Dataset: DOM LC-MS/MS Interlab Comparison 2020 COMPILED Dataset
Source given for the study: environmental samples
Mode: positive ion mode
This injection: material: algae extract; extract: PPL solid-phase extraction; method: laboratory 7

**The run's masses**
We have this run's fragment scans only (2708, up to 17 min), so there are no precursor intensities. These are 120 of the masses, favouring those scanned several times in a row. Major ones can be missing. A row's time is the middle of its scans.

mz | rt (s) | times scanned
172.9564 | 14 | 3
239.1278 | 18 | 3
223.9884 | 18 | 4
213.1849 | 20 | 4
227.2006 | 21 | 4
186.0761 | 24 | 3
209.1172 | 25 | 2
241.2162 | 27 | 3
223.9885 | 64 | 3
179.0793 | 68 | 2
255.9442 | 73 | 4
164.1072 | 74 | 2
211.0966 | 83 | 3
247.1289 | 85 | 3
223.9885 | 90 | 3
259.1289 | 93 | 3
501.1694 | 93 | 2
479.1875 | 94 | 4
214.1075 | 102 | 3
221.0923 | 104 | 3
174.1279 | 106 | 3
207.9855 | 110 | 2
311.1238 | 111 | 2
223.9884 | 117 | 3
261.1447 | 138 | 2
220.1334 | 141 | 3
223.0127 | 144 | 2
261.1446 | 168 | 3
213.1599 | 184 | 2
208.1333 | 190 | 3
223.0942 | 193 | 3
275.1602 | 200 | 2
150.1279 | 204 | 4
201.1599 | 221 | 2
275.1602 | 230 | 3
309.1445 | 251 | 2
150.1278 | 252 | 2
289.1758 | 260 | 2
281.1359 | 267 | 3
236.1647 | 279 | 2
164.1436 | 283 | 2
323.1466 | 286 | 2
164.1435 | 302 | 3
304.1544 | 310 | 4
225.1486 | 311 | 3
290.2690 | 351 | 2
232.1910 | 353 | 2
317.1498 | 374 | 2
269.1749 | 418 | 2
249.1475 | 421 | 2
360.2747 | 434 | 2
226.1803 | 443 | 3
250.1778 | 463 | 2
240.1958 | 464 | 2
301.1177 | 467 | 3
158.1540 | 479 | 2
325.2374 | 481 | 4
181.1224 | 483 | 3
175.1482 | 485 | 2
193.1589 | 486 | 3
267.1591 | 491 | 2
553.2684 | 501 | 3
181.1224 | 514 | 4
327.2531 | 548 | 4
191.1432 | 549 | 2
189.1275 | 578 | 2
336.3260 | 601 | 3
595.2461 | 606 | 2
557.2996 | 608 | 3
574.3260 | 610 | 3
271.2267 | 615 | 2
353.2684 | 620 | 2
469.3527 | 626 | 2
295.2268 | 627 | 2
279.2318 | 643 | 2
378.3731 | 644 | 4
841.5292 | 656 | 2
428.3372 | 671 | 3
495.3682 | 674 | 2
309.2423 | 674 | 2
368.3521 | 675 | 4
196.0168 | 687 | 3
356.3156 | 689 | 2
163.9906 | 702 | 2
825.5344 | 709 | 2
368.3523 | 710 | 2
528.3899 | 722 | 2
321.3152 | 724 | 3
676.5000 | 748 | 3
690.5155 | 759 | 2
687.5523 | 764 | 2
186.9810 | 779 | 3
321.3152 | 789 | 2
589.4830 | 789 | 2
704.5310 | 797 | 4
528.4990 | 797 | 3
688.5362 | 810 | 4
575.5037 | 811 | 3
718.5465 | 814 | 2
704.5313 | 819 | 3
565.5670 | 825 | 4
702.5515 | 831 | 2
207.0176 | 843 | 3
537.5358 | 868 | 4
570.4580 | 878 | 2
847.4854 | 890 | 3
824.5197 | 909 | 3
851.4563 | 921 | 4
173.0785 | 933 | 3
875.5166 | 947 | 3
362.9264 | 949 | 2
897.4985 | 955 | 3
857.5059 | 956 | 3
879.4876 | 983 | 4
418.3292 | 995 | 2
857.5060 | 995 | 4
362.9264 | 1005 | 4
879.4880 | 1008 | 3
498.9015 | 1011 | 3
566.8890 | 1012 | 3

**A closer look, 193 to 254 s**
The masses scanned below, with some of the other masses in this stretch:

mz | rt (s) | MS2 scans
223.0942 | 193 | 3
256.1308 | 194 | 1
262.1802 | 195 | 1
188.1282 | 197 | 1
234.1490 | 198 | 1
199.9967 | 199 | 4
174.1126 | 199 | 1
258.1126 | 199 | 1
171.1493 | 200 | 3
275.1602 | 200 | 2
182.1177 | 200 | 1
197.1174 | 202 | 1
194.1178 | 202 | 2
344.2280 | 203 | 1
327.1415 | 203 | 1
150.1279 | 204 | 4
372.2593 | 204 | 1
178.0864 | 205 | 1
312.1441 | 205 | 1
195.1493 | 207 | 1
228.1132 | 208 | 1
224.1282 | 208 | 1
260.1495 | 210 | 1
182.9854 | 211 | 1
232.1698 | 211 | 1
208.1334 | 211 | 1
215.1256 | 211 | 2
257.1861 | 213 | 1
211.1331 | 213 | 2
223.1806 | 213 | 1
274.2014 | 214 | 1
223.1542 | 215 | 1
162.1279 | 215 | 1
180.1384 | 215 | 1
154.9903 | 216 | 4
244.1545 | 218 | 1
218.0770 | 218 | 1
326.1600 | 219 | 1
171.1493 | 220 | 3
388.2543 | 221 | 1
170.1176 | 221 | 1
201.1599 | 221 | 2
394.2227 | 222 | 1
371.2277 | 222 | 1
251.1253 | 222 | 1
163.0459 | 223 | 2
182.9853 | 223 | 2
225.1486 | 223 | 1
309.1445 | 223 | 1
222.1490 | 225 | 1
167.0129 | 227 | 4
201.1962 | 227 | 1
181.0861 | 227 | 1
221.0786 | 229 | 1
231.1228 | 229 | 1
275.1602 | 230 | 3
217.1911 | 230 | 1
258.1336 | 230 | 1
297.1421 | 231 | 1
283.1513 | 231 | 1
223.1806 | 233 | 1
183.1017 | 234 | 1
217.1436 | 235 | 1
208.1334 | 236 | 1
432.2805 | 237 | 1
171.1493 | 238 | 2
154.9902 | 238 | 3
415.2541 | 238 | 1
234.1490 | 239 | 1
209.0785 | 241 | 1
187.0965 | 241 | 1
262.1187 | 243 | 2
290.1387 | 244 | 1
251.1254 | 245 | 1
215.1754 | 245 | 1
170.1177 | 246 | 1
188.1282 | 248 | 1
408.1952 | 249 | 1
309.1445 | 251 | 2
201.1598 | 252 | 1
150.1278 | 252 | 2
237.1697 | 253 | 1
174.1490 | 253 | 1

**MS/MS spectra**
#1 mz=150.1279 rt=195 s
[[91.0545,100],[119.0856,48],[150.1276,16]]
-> Ion formula C10H16N+; adduct and structure open. Likely class: Benzene and substituted derivatives.
Peak assignments:
- 91.0545: C7H7+
- 119.0856: C9H11+
- 150.1276: C10H16N+ precursor

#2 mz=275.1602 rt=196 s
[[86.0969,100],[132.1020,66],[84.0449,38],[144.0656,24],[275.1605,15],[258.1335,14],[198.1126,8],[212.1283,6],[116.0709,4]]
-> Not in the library, but it fragments like gamma-Glutamylleucine (CC(C)CC(NC(=O)CCC(N)C(=O)O)C(=O)O) offset by +14.0157 = +CH2. 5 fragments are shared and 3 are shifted. Formula C12H22N2O5, [M+H]+. Reads as one more CH2 (methylated form or homolog).
Peak assignments:
- 84.0449: C4H6NO+
- 86.0969: C5H12N+
- 116.0709: C5H10NO2+
- 132.1020: C6H14NO2+
- 144.0656: C6H10NO3+
- 198.1126: C10H16NO3+
- 212.1283: C11H18NO3+
- 258.1335: C12H20NO5+
- 275.1605: C12H23N2O5+ precursor

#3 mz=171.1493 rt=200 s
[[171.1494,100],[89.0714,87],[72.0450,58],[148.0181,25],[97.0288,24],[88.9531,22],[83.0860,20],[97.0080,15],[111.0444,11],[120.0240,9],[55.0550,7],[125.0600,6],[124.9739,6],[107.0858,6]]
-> C9H19N2O+; most likely C9H18N2O as [M+H]+. No structure assigned.
Peak assignments:
- 55.0550: C4H7+
- 72.0450: C3H6NO+
- 83.0860: C6H11+
- 89.0714: C3H9N2O+
- 107.0858: C8H11+
- 171.1494: C9H19N2O+ precursor

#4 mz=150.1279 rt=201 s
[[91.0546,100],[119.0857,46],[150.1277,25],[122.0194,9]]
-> Ion formula C10H16N+; adduct and structure open. Likely class: Benzene and substituted derivatives.
Peak assignments:
- 91.0546: C7H7+
- 119.0857: C9H11+
- 150.1277: C10H16N+ precursor

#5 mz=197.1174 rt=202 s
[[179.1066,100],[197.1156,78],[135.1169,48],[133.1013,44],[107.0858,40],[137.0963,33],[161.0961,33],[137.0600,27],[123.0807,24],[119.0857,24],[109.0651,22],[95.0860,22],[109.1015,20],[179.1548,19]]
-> Level 3: C11H16O3 | [M+H]+ | Loliolide or isomer | CC1(C)CC(O)CC2(C)OC(=O)C=C12.
Peak assignments:
- 95.0860: C7H11+
- 107.0858: C8H11+
- 109.0651: C7H9O+
- 109.1015: C8H13+
- 119.0857: C9H11+
- 123.0807: C8H11O+
- 133.1013: C10H13+
- 135.1169: C10H15+
- 137.0600: C8H9O2+
- 137.0963: C9H13O+
- 161.0961: C11H13O+
- 179.1066: C11H15O2+
- 197.1156: C11H17O3+ precursor

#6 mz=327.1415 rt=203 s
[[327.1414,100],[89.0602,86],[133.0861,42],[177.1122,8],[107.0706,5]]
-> Best ion formula, uncertain: C12H19N6O5+. This ion alone may not settle the call.
Peak assignments:
- 89.0602: C4H9O2+
- 107.0706: C4H11O3+
- 133.0861: C6H13O3+
- 177.1122: C8H17O4+
- 327.1414: C12H19N6O5+ precursor

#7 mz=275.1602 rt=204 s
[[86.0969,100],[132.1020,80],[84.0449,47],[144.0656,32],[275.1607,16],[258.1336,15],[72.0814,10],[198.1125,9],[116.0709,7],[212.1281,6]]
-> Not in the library, but it fragments like gamma-Glutamylleucine (CC(C)CC(NC(=O)CCC(N)C(=O)O)C(=O)O) offset by +14.0157 = +CH2. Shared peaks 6, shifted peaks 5. Likely C12H22N2O5, observed as [M+H]+. Likely change: one more CH2 (methylated form or homolog).
Peak assignments:
- 84.0449: C4H6NO+
- 86.0969: C5H12N+
- 116.0709: C5H10NO2+
- 132.1020: C6H14NO2+
- 144.0656: C6H10NO3+
- 198.1125: C10H16NO3+
- 212.1281: C11H18NO3+
- 258.1336: C12H20NO5+
- 275.1607: C12H23N2O5+ precursor

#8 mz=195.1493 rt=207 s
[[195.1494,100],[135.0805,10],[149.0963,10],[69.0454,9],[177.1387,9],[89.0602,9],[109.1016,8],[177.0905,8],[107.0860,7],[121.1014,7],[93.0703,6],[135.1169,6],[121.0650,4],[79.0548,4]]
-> Best ion formula, uncertain: C11H19N2O+.
Peak assignments:
- 69.0454: C3H5N2+
- 79.0548: C6H7+
- 93.0703: C7H9+
- 107.0860: C8H11+
- 109.1016: C8H13+
- 121.0650: C8H9O+
- 121.1014: C9H13+
- 135.0805: C9H11O+
- 135.1169: C10H15+
- 149.0963: C10H13O+
- 177.1387: C11H17N2+
- 195.1494: C11H19N2O+ precursor

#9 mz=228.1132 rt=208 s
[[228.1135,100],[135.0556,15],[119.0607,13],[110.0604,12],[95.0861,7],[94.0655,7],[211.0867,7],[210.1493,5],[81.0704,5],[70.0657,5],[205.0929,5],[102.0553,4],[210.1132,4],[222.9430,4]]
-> C13H14N3O+; most likely C13H13N3O as [M+H]+. No structure assigned.
Peak assignments:
- 70.0657: C4H8N+
- 81.0704: C6H9+
- 94.0655: C6H8N+
- 95.0861: C7H11+
- 110.0604: C6H8NO+
- 119.0607: C7H7N2+
- 135.0556: C7H7N2O+
- 211.0867: C13H11N2O+
- 228.1135: C13H14N3O+ precursor

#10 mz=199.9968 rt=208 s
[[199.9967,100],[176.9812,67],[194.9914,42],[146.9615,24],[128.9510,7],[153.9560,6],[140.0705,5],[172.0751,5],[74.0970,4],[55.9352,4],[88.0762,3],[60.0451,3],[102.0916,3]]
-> Probably not a sample metabolite as such: iron adduct ion, FeC2H9N4O2Na+.

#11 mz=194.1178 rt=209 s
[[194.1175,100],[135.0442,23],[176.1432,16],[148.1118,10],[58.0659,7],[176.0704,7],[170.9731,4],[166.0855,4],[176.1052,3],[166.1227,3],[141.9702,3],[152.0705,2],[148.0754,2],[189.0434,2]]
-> C11H16NO2+; most likely C11H15NO2 as [M+H]+. No structure assigned.
Peak assignments:
- 58.0659: C3H8N+
- 135.0442: C8H7O2+
- 148.0754: C9H10NO+
- 148.1118: C10H14N+
- 152.0705: C8H10NO2+
- 166.1227: C10H16NO+
- 194.1175: C11H16NO2+ precursor

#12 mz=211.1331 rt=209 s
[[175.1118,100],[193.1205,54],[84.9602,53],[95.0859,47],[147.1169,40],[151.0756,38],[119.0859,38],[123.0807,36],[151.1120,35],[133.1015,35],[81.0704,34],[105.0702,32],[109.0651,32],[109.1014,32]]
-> C12H19O3+; most likely C12H18O3 as [M+H]+. No structure assigned.
Peak assignments:
- 81.0704: C6H9+
- 95.0859: C7H11+
- 105.0702: C8H9+
- 109.0651: C7H9O+
- 109.1014: C8H13+
- 119.0859: C9H11+
- 123.0807: C8H11O+
- 133.1015: C10H13+
- 147.1169: C11H15+
- 151.0756: C9H11O2+
- 151.1120: C10H15O+
- 175.1118: C12H15O+

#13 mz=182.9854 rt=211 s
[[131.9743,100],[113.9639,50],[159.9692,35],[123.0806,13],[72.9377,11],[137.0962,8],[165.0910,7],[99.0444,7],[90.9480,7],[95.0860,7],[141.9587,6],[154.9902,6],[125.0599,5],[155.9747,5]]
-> Probably not a sample metabolite as such: iron adduct ion, FeC5H7N2O2+. This scan alone may not settle the call.

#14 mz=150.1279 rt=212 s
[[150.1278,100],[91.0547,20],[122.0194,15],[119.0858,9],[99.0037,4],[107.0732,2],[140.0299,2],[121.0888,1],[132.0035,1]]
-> Ion formula C10H16N+; adduct and structure open.
Peak assignments:
- 91.0547: C7H7+
- 107.0732: C7H9N+•
- 119.0858: C9H11+
- 150.1278: C10H16N+ precursor

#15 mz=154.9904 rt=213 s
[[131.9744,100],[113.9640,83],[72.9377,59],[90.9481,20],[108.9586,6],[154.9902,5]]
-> Likely inorganic or metal-containing ion.

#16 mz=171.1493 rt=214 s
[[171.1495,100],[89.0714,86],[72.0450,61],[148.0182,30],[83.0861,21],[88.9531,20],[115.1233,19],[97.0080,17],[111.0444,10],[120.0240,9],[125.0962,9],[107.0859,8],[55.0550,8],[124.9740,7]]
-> C9H19N2O+; most likely C9H18N2O as [M+H]+. No structure assigned.
Structure candidates for C9H18N2O [M+H]+, most likely first:
- 3-Cyclohexyl-1,1-dimethylurea, CN(C)C(=O)NC1CCCCC1 0.34
- not listed 0.66
Peak assignments:
- 55.0550: C4H7+
- 72.0450: C3H6NO+
- 83.0861: C6H11+
- 89.0714: C3H9N2O+
- 107.0859: C8H11+
- 115.1233: C6H15N2+
- 125.0962: C8H13O+
- 171.1495: C9H19N2O+ precursor

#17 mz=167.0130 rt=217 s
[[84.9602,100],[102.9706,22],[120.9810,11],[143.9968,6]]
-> Likely inorganic or metal-containing ion.

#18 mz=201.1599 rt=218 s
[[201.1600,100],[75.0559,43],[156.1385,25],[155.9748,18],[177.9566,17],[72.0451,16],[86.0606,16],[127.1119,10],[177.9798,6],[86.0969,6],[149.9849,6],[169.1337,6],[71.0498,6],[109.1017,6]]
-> C10H21N2O2+; most likely C10H20N2O2 as [M+H]+. No structure assigned.
Peak assignments:
- 71.0498: C4H7O+
- 72.0451: C3H6NO+
- 75.0559: C2H7N2O+
- 86.0606: C4H8NO+
- 86.0969: C5H12N+
- 109.1017: C8H13+
- 127.1119: C8H15O+
- 156.1385: C9H18NO+
- 169.1337: C9H17N2O+
- 201.1600: C10H21N2O2+ precursor

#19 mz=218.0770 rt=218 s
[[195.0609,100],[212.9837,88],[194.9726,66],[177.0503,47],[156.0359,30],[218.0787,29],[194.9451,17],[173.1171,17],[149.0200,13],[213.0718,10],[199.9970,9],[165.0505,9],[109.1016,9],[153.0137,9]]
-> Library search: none. No formula scored well.

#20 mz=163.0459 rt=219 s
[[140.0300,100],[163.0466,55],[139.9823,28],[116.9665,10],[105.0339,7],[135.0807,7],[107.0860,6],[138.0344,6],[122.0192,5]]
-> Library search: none. No formula scored well.

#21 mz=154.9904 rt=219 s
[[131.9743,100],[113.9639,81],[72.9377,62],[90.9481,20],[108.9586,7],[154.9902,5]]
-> Likely inorganic or metal-containing ion.

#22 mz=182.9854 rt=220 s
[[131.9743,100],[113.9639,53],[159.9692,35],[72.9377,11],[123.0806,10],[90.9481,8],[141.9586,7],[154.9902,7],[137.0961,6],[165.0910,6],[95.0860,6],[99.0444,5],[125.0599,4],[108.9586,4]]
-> Probably not a sample metabolite as such: iron adduct ion, FeC5H7N2O2+. This scan alone may not settle the call.

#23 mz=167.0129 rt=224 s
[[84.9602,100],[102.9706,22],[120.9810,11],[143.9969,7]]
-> Likely inorganic or metal-containing ion.

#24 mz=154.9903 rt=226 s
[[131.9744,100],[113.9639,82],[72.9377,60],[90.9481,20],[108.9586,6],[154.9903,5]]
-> Likely inorganic or metal-containing ion.

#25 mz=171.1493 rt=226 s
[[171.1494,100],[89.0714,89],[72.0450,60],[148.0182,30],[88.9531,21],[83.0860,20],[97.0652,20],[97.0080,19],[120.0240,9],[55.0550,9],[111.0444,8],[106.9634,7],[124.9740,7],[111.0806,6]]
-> C9H19N2O+; most likely C9H18N2O as [M+H]+. No structure assigned.
Structure candidates for C9H18N2O [M+H]+, most likely first:
- 3-Cyclohexyl-1,1-dimethylurea, CN(C)C(=O)NC1CCCCC1 0.34
- not listed 0.66
Peak assignments:
- 55.0550: C4H7+
- 72.0450: C3H6NO+
- 83.0860: C6H11+
- 89.0714: C3H9N2O+
- 97.0652: C6H9O+
- 111.0806: C7H11O+
- 171.1494: C9H19N2O+ precursor

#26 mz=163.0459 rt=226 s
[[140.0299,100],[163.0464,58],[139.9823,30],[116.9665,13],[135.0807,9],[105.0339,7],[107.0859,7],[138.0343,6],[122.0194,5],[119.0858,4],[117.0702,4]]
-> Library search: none. No formula scored well.

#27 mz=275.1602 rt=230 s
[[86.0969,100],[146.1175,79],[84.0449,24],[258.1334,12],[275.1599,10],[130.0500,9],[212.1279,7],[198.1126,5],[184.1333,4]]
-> Level 3: related to the [M+H]+ ion of gamma-Glutamylleucine, CC(C)CC(NC(=O)CCC(N)C(=O)O)C(=O)O, with +CH2 (+14.0157 Da). 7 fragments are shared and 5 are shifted. Ion C12H23N2O5+, neutral C12H22N2O5. Reads as one more CH2 (methylated form or homolog).
Peak assignments:
- 84.0449: C4H6NO+
- 86.0969: C5H12N+
- 130.0500: C5H8NO3+
- 146.1175: C7H16NO2+
- 184.1333: C10H18NO2+
- 198.1126: C10H16NO3+
- 212.1279: C11H18NO3+
- 258.1334: C12H20NO5+
- 275.1599: C12H23N2O5+ precursor

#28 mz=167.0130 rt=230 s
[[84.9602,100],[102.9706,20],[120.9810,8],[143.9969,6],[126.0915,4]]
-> Likely inorganic or metal-containing ion.

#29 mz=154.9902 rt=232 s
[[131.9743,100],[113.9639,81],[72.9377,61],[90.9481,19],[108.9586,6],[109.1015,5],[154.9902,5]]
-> Likely inorganic or metal-containing ion.

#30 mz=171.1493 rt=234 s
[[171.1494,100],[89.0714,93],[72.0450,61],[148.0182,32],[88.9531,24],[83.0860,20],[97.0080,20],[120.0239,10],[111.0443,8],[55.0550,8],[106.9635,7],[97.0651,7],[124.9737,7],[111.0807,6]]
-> C9H19N2O+; most likely C9H18N2O as [M+H]+. No structure assigned.
Structure candidates for C9H18N2O [M+H]+, most likely first:
- 3-Cyclohexyl-1,1-dimethylurea, CN(C)C(=O)NC1CCCCC1 0.34
- not listed 0.66
Peak assignments:
- 55.0550: C4H7+
- 72.0450: C3H6NO+
- 83.0860: C6H11+
- 89.0714: C3H9N2O+
- 97.0651: C6H9O+
- 111.0807: C7H11O+
- 171.1494: C9H19N2O+ precursor

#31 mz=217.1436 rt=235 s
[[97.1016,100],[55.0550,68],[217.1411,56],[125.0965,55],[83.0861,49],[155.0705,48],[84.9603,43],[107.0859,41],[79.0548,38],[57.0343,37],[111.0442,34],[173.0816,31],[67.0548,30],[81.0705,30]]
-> Tentatively the lipid MG 8:0;O (C11H22O5, [M+H-H2O]+).
Peak assignments:
- 55.0550: C4H7+
- 57.0343: C3H5O+
- 67.0548: C5H7+
- 79.0548: C6H7+
- 81.0705: C6H9+
- 83.0861: C6H11+
- 97.1016: C7H13+
- 107.0859: C8H11+
- 111.0442: C6H7O2+
- 125.0965: C8H13O+
- 155.0705: C8H11O3+
- 173.0816: C8H13O4+

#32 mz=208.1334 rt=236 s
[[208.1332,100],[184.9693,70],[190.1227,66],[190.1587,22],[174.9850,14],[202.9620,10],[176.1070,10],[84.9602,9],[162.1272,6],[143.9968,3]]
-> Ion formula C12H18NO2+; adduct and structure open. This scan alone may not settle the call.

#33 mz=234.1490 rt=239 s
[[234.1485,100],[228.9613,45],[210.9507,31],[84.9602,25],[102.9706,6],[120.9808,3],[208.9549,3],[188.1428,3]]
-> Likely inorganic or metal-containing ion.

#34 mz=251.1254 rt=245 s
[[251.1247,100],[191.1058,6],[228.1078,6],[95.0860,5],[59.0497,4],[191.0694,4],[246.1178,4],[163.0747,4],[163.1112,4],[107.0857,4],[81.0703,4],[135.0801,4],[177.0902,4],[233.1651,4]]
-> Best ion formula, uncertain: C12H20NaO4+.
Peak assignments:
- 59.0497: C3H7O+
- 81.0703: C6H9+
- 95.0860: C7H11+
- 107.0857: C8H11+
- 135.0801: C9H11O+
- 191.1058: C10H16NaO2+
- 251.1247: C12H20NaO4+ precursor

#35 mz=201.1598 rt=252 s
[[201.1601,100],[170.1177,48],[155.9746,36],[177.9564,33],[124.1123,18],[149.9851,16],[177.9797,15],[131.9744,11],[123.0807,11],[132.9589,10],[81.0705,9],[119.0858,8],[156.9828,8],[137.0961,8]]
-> Best ion formula, uncertain: C10H21N2O2+.

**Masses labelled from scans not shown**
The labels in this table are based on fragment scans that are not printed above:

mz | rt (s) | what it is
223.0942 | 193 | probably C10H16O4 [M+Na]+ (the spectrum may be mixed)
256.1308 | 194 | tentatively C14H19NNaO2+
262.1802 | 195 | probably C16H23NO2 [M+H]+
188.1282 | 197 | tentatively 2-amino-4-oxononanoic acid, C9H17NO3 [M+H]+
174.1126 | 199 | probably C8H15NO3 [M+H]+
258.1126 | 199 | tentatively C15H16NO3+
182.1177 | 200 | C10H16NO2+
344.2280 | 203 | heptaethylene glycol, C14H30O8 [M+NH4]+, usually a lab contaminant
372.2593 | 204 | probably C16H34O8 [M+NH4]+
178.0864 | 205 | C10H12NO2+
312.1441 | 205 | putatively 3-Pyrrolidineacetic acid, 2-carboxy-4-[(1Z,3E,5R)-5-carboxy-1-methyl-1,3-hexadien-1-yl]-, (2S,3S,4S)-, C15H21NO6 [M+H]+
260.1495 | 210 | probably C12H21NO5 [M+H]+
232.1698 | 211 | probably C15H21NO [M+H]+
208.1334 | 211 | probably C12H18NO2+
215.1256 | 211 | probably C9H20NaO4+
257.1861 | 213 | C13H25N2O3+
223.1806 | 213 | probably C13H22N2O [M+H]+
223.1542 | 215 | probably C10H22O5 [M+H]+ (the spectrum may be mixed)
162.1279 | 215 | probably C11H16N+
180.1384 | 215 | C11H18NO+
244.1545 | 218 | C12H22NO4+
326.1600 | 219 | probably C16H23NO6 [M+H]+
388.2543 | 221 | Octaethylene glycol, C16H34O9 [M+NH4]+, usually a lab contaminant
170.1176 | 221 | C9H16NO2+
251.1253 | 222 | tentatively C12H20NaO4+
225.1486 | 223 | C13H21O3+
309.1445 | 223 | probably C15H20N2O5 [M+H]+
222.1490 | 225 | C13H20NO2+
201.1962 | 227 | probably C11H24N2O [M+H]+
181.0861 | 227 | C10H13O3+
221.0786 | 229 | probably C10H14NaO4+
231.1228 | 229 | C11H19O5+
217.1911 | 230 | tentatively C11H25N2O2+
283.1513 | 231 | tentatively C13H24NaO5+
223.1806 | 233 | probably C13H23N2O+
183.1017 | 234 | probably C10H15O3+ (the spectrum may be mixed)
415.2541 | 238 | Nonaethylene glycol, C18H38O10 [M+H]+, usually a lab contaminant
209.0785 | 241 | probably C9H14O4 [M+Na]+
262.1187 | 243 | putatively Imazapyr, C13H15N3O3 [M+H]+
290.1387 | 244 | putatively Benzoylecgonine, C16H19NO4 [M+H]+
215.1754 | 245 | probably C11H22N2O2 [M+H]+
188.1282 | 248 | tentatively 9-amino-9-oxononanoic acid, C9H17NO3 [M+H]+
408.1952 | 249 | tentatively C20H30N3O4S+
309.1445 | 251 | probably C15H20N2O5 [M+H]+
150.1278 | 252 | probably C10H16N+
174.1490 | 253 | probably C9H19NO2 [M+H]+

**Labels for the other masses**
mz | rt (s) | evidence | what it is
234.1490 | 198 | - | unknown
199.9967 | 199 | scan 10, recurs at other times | probably an iron adduct ion (perhaps background, or a peak's tail)
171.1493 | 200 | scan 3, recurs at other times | probably C9H18N2O [M+H]+ (perhaps background, or a peak's tail)
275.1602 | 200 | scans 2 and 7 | probably C12H22N2O5 [M+H]+
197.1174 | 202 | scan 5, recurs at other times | tentatively Loliolide or an isomer, C11H16O3 [M+H]+ (perhaps background, or a peak's tail)
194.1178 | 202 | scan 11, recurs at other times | probably C11H15NO2 [M+H]+ (perhaps background, or a peak's tail)
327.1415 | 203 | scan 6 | tentatively C12H19N6O5+
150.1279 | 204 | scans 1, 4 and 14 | C10H16N+
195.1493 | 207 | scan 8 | tentatively C11H19N2O+
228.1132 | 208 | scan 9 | probably C13H13N3O [M+H]+
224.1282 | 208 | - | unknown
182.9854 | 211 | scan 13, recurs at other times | probably an iron adduct ion (perhaps background, or a peak's tail)
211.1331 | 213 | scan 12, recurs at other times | probably C12H18O3 [M+H]+ (perhaps background, or a peak's tail)
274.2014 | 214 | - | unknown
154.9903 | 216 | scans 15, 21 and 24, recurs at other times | probably an inorganic or metal-containing ion (perhaps background, or a peak's tail)
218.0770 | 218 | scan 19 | unknown
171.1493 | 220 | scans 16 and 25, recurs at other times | probably C9H18N2O [M+H]+ (perhaps background, or a peak's tail)
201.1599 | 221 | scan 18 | probably C10H20N2O2 [M+H]+
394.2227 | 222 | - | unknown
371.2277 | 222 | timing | probably [M+H]+ of the molecule that gives 388.2543 (Octaethylene glycol), usually a lab contaminant
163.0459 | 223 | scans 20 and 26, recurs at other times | unknown (perhaps background, or a peak's tail)
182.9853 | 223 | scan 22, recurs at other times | probably an iron adduct ion (perhaps background, or a peak's tail)
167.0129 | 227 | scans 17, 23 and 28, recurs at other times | probably an inorganic or metal-containing ion (perhaps background, or a peak's tail)
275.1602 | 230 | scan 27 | probably C12H22N2O5 [M+H]+
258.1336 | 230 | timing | probably [M+H-NH3]+ of the molecule that gives 275.1602 (C12H22N2O5)
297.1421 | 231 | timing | probably [M+Na]+ of the molecule that gives 275.1602 (C12H22N2O5)
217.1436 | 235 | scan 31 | tentatively MG 8:0;O, C11H22O5 [M+H-H2O]+
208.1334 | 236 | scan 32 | probably C12H18NO2+
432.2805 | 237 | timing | probably [M+NH4]+ of the molecule that gives 415.2541 (Nonaethylene glycol), usually a lab contaminant
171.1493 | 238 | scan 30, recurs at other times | probably C9H18N2O [M+H]+ (perhaps background, or a peak's tail)
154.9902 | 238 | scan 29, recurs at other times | probably an inorganic or metal-containing ion (perhaps background, or a peak's tail)
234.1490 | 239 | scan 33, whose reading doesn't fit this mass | unknown
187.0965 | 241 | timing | probably [M+H]+ of the molecule that gives 209.0785 (C9H14O4)
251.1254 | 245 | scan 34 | tentatively C12H20NaO4+
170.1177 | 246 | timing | probably [M+H-H2O]+ of the molecule that gives 188.1282 (tentatively 9-amino-9-oxononanoic acid)
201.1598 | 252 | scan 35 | tentatively C10H21N2O2+
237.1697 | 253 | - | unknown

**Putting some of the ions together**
- At 221 s, 2 masses probably come from one molecule, Octaethylene glycol (C16H34O9), usually a lab contaminant: 388.2543 [M+NH4]+ and 371.2277 [M+H]+.
- At 230 s, 3 masses probably come from one molecule, C12H22N2O5: 275.1602 [M+H]+, 297.1421 [M+Na]+ and 258.1336 [M+H-NH3]+.
- At 238 s, 2 masses probably come from one molecule, Nonaethylene glycol (C18H38O10), usually a lab contaminant: 415.2541 [M+H]+ and 432.2805 [M+NH4]+.
- At 241 s, 2 masses probably come from one molecule, C9H14O4: 209.0785 [M+Na]+ and 187.0965 [M+H]+.
- At 248 s, 2 masses probably come from one molecule, tentatively 9-amino-9-oxononanoic acid (C9H17NO3): 188.1282 [M+H]+ and 170.1177 [M+H-H2O]+.